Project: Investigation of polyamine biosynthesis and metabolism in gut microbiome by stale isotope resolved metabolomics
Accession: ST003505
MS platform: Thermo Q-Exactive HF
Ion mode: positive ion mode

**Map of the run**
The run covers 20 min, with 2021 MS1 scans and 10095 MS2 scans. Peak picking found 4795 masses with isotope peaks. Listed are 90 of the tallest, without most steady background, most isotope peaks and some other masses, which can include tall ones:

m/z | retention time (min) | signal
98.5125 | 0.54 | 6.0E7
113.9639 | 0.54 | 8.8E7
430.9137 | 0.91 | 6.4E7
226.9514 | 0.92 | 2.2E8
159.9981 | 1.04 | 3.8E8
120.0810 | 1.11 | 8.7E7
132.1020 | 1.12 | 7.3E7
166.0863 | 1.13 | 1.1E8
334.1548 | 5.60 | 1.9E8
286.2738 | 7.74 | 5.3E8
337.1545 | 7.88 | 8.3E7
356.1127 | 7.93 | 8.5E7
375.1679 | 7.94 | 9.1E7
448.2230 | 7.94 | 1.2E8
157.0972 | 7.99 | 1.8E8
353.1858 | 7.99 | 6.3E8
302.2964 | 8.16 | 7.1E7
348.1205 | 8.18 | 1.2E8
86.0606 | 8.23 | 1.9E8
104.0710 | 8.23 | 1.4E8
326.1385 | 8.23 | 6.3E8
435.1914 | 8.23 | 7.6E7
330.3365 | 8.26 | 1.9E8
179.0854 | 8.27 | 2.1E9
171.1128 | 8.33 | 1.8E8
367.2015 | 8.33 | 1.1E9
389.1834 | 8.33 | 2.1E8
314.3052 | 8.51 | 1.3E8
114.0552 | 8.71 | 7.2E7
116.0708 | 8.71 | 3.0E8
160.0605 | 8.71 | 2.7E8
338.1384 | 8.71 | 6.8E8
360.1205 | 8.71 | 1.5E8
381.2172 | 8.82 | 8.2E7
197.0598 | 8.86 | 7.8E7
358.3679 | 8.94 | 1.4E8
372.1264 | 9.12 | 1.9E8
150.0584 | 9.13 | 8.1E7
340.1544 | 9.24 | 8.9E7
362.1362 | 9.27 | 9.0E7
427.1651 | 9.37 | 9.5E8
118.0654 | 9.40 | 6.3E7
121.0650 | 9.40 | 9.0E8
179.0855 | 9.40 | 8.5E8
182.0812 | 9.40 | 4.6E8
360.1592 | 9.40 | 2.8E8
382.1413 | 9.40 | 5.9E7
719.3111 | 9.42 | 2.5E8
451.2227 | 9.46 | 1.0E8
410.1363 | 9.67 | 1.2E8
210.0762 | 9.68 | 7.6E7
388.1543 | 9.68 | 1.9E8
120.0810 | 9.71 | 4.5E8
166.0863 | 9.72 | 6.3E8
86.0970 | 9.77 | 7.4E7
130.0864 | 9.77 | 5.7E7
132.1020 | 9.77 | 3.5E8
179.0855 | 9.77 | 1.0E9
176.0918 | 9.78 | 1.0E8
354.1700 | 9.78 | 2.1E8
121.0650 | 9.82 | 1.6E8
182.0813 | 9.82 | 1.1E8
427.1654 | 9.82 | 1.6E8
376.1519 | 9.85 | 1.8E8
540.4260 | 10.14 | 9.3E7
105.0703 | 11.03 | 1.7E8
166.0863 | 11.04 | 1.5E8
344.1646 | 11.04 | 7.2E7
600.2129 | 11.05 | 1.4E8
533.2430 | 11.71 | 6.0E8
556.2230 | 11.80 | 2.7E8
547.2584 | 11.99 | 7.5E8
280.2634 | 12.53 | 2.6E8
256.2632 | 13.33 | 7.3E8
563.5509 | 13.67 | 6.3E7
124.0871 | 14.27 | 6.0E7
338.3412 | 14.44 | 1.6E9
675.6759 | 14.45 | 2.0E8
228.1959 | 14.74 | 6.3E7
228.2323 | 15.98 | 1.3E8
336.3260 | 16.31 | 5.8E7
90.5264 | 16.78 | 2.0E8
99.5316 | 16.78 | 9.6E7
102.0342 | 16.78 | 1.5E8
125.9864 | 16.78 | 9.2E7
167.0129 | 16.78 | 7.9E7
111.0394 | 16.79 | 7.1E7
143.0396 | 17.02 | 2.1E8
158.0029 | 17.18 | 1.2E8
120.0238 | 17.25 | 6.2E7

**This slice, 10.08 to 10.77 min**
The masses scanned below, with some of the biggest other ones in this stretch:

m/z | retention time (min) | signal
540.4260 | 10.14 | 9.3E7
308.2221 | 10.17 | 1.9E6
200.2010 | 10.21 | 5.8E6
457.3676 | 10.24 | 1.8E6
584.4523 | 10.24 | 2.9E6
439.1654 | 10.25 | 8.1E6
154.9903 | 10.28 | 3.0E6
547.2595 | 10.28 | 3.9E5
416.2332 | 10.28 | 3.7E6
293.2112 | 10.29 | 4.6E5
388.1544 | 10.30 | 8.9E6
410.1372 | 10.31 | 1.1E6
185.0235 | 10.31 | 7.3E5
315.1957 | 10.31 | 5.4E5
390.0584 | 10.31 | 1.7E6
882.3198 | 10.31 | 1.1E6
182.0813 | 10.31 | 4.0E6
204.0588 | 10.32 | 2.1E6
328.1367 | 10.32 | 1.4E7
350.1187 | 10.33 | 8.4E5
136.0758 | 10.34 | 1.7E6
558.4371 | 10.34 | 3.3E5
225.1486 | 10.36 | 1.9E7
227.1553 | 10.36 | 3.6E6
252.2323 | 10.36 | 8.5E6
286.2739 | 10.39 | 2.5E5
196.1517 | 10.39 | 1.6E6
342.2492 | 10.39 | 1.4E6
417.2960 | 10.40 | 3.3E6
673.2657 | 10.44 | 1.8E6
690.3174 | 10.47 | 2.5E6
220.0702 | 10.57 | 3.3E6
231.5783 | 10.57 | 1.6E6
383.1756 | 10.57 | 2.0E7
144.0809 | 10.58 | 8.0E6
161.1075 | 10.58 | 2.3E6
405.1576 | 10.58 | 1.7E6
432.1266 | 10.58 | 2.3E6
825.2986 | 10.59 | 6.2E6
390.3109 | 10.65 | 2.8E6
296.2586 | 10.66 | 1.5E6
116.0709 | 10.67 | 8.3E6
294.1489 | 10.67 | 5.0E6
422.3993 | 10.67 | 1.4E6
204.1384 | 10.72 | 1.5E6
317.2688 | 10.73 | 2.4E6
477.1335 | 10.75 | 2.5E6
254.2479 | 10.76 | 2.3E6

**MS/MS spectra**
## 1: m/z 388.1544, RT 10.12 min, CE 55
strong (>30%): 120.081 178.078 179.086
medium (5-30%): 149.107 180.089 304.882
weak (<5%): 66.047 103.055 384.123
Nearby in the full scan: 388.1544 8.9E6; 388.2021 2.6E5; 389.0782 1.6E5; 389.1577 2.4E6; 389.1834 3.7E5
Likely formula C24H21NO4 ([M+H]+, ion C24H22NO4+).
Ranked candidates for C24H21NO4 [M+H]+: Fmoc-phenylalanine, O=C(NC(Cc1ccccc1)C(=O)O)OCC1c2ccccc2-c2ccccc21 (0.50); CN(C(=O)OCC1c2ccccc2-c2ccccc21)C(C(=O)O)c1ccccc1 (0.05); O=C(NCC(C(=O)O)c1ccccc1)OCC1c2ccccc2-c2ccccc21 (0.05); other (0.40)
Peak assignments: 179.086 C14H11+; 178.078 C14H10+•; 120.081 C8H10N+

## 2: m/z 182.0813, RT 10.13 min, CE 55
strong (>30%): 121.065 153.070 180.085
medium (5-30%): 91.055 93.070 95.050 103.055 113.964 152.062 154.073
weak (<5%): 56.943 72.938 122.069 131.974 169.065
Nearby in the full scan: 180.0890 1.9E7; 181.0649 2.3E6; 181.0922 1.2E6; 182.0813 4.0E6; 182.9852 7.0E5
Composition C9H12NO3+; not identified further.
Peak assignments: 121.065 C8H9O+ loss of CH3NO2; 103.055 C8H7+ loss of CH5NO3; 95.050 C6H7O+ loss of C3H5NO2; 93.070 C7H9+ loss of C2H3NO3; 91.055 C7H7+ loss of C2H5NO3

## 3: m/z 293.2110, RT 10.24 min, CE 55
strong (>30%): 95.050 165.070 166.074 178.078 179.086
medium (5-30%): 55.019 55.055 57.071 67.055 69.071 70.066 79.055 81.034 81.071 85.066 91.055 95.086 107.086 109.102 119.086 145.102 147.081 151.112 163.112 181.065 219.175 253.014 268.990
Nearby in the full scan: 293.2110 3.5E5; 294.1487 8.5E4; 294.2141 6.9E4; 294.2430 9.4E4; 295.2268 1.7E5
Small ions: 145.102 C11H13+, 119.086 C9H11+, 109.102 C8H13+, 107.086 C8H11+, 95.086 C7H11+, 95.050 C6H7O+, 91.055 C7H7+, 85.066 C5H9O+, 81.071 C6H9+, 79.055 C6H7+, 70.066 C4H8N+, 69.071 C5H9+, 67.055 C5H7+. Formula: undetermined. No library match.

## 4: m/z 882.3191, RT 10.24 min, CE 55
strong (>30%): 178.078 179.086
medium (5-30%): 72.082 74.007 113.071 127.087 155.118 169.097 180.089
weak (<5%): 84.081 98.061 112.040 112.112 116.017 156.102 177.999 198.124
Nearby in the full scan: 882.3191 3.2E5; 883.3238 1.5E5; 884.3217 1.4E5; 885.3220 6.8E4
Small ions: 127.087 C6H11N2O+, 113.071 C5H9N2O+, 72.082 C4H10N+. Formula: undetermined. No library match.

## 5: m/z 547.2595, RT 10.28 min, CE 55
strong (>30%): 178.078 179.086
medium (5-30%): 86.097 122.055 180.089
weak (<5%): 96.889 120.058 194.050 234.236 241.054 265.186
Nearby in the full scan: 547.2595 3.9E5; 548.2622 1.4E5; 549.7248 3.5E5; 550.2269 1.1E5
Tentative composition C35H35N2O4+.
Peak assignments: 179.086 C14H11+; 178.078 C14H10+•; 86.097 C5H12N+

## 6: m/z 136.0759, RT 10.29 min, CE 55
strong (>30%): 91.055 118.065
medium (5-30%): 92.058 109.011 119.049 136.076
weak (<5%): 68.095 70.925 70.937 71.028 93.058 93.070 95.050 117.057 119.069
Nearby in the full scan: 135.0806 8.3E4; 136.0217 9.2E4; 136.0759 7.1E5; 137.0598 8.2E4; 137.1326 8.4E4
Composition C8H10NO+; not identified further. Class: Organooxygen compounds.
Peak assignments: 136.076 C8H10NO+ precursor; 119.049 C8H7O+ loss of NH3; 118.065 C8H8N+ loss of H2O; 91.055 C7H7+ loss of CH3NO

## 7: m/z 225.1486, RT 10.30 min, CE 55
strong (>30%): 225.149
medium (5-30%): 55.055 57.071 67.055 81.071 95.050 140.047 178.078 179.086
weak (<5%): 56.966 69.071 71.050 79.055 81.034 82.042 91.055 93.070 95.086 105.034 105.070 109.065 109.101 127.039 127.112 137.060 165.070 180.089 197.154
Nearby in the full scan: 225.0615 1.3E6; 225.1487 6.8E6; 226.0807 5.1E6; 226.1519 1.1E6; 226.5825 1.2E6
Likely formula C13H20O3 ([M+H]+, ion C13H21O3+). Class: Pyrans.
Ranked candidates for C13H20O3 [M+H]+: 6-heptyl-4-methoxypyran-2-one, CCCCCCCc1cc(OC)cc(=O)o1 (0.18); 5-heptyl-4-hydroxy-3-methylpyran-2-one, CCCCCCCc1coc(=O)c(C)c1O (0.04); other (0.78)
Peak assignments: 225.149 C13H21O3+ precursor; 197.154 C12H21O2+ loss of CO; 140.047 C7H8O3+•; 137.060 C8H9O2+ loss of C5H12O; 127.112 C8H15O+ loss of C5H6O2; 127.039 C6H7O3+ loss of C7H14; 109.101 C8H13+; 109.065 C7H9O+; 105.070 C8H9+; 105.034 C7H5O+; 95.086 C7H11+; 95.050 C6H7O+; 93.070 C7H9+; 91.055 C7H7+; 81.071 C6H9+; 81.034 C5H5O+; 79.055 C6H7+; 71.050 C4H7O+; 69.071 C5H9+; 67.055 C5H7+; 57.071 C4H9+; 55.055 C4H7+

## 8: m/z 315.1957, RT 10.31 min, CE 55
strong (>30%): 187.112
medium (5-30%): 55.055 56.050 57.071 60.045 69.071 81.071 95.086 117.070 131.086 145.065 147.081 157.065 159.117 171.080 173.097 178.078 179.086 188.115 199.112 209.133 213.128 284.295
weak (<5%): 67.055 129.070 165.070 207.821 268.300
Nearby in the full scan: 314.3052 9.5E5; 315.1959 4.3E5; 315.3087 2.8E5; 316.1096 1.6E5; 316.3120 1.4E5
Likely formula C20H26O3 ([M+H]+, ion C20H27O3+). Class: Prenol lipids.
Peak assignments: 213.128 C15H17O+; 209.133 C16H17+; 199.112 C14H15O+; 187.112 C13H15O+; 173.097 C12H13O+; 171.080 C12H11O+; 165.070 C13H9+; 159.117 C12H15+; 157.065 C11H9O+; 147.081 C10H11O+; 145.065 C10H9O+; 131.086 C10H11+; 129.070 C10H9+; 117.070 C9H9+; 95.086 C7H11+; 81.071 C6H9+; 69.071 C5H9+; 67.055 C5H7+; 57.071 C4H9+; 55.055 C4H7+

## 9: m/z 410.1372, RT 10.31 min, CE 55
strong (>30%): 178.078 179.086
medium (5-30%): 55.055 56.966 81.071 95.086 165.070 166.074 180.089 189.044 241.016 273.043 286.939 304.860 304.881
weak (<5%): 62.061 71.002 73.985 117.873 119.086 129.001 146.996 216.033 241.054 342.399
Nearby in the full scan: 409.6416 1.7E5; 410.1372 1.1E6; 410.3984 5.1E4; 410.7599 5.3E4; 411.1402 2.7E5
Small ions: 95.086 C7H11+, 81.071 C6H9+. Formula: undetermined. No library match.

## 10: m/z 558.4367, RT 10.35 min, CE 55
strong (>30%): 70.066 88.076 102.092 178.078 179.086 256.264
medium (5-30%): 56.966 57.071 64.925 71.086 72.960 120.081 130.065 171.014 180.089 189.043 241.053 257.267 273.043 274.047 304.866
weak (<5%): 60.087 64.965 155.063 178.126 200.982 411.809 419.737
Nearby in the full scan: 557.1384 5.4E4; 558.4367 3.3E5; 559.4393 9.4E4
Tentative composition C31H60NO7+. Another ion of the same compound would help confirm this.
Peak assignments: 256.264 C16H34NO+; 179.086 C14H11+; 178.078 C14H10+•; 130.065 C9H8N+; 120.081 C8H10N+; 102.092 C5H12NO+; 88.076 C4H10NO+; 71.086 C5H11+; 70.066 C4H8N+; 57.071 C4H9+

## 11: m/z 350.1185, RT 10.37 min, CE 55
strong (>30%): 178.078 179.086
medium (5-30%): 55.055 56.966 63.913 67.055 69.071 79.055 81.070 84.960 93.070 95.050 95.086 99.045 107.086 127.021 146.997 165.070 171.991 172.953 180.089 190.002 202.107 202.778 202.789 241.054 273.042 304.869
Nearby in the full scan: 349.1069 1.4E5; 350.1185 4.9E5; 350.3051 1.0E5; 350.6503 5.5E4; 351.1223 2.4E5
Small ions: 107.086 C8H11+, 99.045 C5H7O2+, 95.086 C7H11+, 95.050 C6H7O+, 93.070 C7H9+, 81.070 C6H9+, 79.055 C6H7+. Formula: undetermined. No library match.

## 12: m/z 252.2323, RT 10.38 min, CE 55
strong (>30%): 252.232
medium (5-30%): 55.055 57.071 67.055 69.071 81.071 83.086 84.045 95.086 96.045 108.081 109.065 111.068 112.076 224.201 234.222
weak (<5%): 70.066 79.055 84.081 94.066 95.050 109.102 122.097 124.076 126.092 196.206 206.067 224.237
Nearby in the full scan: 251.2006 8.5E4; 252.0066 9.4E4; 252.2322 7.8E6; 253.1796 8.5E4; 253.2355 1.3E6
Composition C16H30NO+; not identified further.
Peak assignments: 252.232 C16H30NO+ precursor; 234.222 C16H28N+ loss of H2O; 224.237 C15H30N+ loss of CO; 224.201 C14H26NO+ loss of C2H4; 196.206 C13H26N+ loss of C3H4O; 126.092 C7H12NO+; 124.076 C7H10NO+; 122.097 C8H12N+; 112.076 C6H10NO+; 109.102 C8H13+; 109.065 C7H9O+; 108.081 C7H10N+; 96.045 C5H6NO+; 95.086 C7H11+; 95.050 C6H7O+; 94.066 C6H8N+; 84.081 C5H10N+; 84.045 C4H6NO+; 83.086 C6H11+; 81.071 C6H9+; 79.055 C6H7+; 70.066 C4H8N+; 69.071 C5H9+; 67.055 C5H7+; 57.071 C4H9+; 55.055 C4H7+

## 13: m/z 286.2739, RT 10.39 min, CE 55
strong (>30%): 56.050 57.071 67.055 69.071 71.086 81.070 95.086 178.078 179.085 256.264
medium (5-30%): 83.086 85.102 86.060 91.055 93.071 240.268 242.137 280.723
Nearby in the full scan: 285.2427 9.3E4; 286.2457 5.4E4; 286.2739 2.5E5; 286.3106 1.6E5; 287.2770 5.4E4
Composition C17H36NO2+; not identified further. A better scan would help confirm this.
Peak assignments: 256.264 C16H34NO+ loss of CH2O; 95.086 C7H11+; 93.071 C7H9+; 91.055 C7H7+; 86.060 C4H8NO+; 85.102 C6H13+; 83.086 C6H11+; 81.070 C6H9+; 71.086 C5H11+; 69.071 C5H9+; 67.055 C5H7+; 57.071 C4H9+; 56.050 C3H6N+

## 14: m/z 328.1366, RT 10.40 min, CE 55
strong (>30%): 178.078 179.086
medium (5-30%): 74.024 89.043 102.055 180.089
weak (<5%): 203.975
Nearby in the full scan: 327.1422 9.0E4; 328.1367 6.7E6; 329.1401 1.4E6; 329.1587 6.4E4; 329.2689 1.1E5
Likely formula C19H21NO2S ([M+H]+, ion C19H22NO2S+). Class: Fluorenes.
Ranked candidates for C19H21NO2S [M+H]+: 9H-fluoren-9-ylmethyl N-(3-methylsulfanylpropyl)carbamate, CSCCCNC(=O)OCC1c2ccccc2-c2ccccc21 (in silico) (0.21); other (0.79)
Peak assignments: 179.086 C14H11+; 178.078 C14H10+•; 102.055 C4H8NO2+; 89.043 C4H9S+; 74.024 C2H4NO2+

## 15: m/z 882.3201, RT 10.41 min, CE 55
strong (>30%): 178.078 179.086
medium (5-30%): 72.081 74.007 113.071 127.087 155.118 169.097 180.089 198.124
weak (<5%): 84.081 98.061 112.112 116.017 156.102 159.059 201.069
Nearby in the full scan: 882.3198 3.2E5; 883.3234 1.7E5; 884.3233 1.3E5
Small ions: 127.087 C6H11N2O+, 113.071 C5H9N2O+, 72.081 C4H10N+. Formula: undetermined. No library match.

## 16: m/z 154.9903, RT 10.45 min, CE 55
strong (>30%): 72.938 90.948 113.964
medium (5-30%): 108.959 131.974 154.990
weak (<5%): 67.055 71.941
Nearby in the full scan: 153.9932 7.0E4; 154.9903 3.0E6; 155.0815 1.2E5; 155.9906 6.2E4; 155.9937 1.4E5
Reads as inorganic or metal-containing ion.

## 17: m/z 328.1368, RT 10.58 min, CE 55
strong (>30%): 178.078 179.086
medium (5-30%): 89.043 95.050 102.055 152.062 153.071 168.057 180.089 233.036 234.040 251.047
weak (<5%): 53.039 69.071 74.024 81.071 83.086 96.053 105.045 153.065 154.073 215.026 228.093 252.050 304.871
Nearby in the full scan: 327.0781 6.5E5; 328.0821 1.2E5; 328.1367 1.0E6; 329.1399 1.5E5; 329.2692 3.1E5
Likely formula C19H21NO2S ([M+H]+, ion C19H22NO2S+).
Ranked candidates for C19H21NO2S [M+H]+: 9H-fluoren-9-ylmethyl N-(3-methylsulfanylpropyl)carbamate, CSCCCNC(=O)OCC1c2ccccc2-c2ccccc21 (in silico) (0.18); other (0.82)
Peak assignments: 179.086 C14H11+; 178.078 C14H10+•; 153.071 C12H9+; 152.062 C12H8+•; 102.055 C4H8NO2+; 95.050 C6H7O+; 89.043 C4H9S+; 74.024 C2H4NO2+

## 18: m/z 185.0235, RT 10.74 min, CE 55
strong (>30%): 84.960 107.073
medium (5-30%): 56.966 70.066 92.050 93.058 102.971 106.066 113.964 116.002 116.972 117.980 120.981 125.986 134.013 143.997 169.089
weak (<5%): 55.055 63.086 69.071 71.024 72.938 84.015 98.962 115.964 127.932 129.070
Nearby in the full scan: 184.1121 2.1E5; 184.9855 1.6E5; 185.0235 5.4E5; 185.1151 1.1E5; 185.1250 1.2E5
Reads as inorganic or metal-containing ion.

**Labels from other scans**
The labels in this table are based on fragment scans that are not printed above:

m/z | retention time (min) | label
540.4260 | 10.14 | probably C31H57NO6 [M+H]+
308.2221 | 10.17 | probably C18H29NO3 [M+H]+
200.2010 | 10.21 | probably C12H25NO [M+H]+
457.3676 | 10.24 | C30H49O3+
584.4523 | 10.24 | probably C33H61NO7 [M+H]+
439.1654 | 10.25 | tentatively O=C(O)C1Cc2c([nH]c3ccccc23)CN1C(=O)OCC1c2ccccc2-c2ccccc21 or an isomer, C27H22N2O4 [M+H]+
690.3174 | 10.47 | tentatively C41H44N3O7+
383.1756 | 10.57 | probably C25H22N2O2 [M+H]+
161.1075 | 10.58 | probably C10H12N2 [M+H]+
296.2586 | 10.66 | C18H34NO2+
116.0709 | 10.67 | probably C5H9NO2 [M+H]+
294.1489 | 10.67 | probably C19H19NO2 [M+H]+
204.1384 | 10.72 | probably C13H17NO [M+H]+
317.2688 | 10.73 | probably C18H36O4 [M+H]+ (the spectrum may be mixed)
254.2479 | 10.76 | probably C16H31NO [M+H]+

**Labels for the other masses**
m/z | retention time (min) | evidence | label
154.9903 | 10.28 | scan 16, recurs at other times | probably an inorganic or metal-containing ion (perhaps background, or a peak's tail)
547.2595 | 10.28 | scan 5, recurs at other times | tentatively C35H35N2O4+ (perhaps background, or a peak's tail)
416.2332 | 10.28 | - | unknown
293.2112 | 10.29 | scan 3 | unknown
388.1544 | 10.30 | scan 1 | probably C24H21NO4 [M+H]+
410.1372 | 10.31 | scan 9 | unknown
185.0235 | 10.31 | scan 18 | probably an inorganic or metal-containing ion
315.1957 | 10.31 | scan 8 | probably C20H26O3 [M+H]+
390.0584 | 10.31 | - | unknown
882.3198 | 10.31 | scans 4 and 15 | unknown
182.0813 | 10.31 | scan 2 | C9H12NO3+
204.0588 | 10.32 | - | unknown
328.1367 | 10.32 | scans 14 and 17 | probably C19H21NO2S [M+H]+
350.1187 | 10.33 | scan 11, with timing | probably [M+Na]+ of the molecule that gives 328.1367 (C19H21NO2S)
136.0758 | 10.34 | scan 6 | C8H10NO+
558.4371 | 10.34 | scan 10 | tentatively C31H60NO7+
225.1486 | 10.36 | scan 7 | probably C13H20O3 [M+H]+
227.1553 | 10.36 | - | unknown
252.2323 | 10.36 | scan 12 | C16H30NO+
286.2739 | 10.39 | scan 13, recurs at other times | probably C17H36NO2+ (perhaps background, or a peak's tail)
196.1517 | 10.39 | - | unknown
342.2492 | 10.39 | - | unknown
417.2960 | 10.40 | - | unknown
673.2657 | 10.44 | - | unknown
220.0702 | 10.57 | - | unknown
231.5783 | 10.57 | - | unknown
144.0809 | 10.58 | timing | probably [M+H-NH3]+ of the molecule that gives 161.1075 (C10H12N2)
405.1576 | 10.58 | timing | probably [M+Na]+ of the molecule that gives 383.1756 (C25H22N2O2)
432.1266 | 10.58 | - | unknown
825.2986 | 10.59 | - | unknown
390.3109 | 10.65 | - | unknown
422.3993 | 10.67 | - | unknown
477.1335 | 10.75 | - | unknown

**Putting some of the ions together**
- At 10.32 min, 2 masses probably come from one molecule, C19H21NO2S: 328.1367 [M+H]+ and 350.1187 [M+Na]+.
- At 10.57 min, 2 masses probably come from one molecule, C25H22N2O2: 383.1756 [M+H]+ and 405.1576 [M+Na]+.
- At 10.58 min, 2 masses probably come from one molecule, C10H12N2: 161.1075 [M+H]+ and 144.0809 [M+H-NH3]+.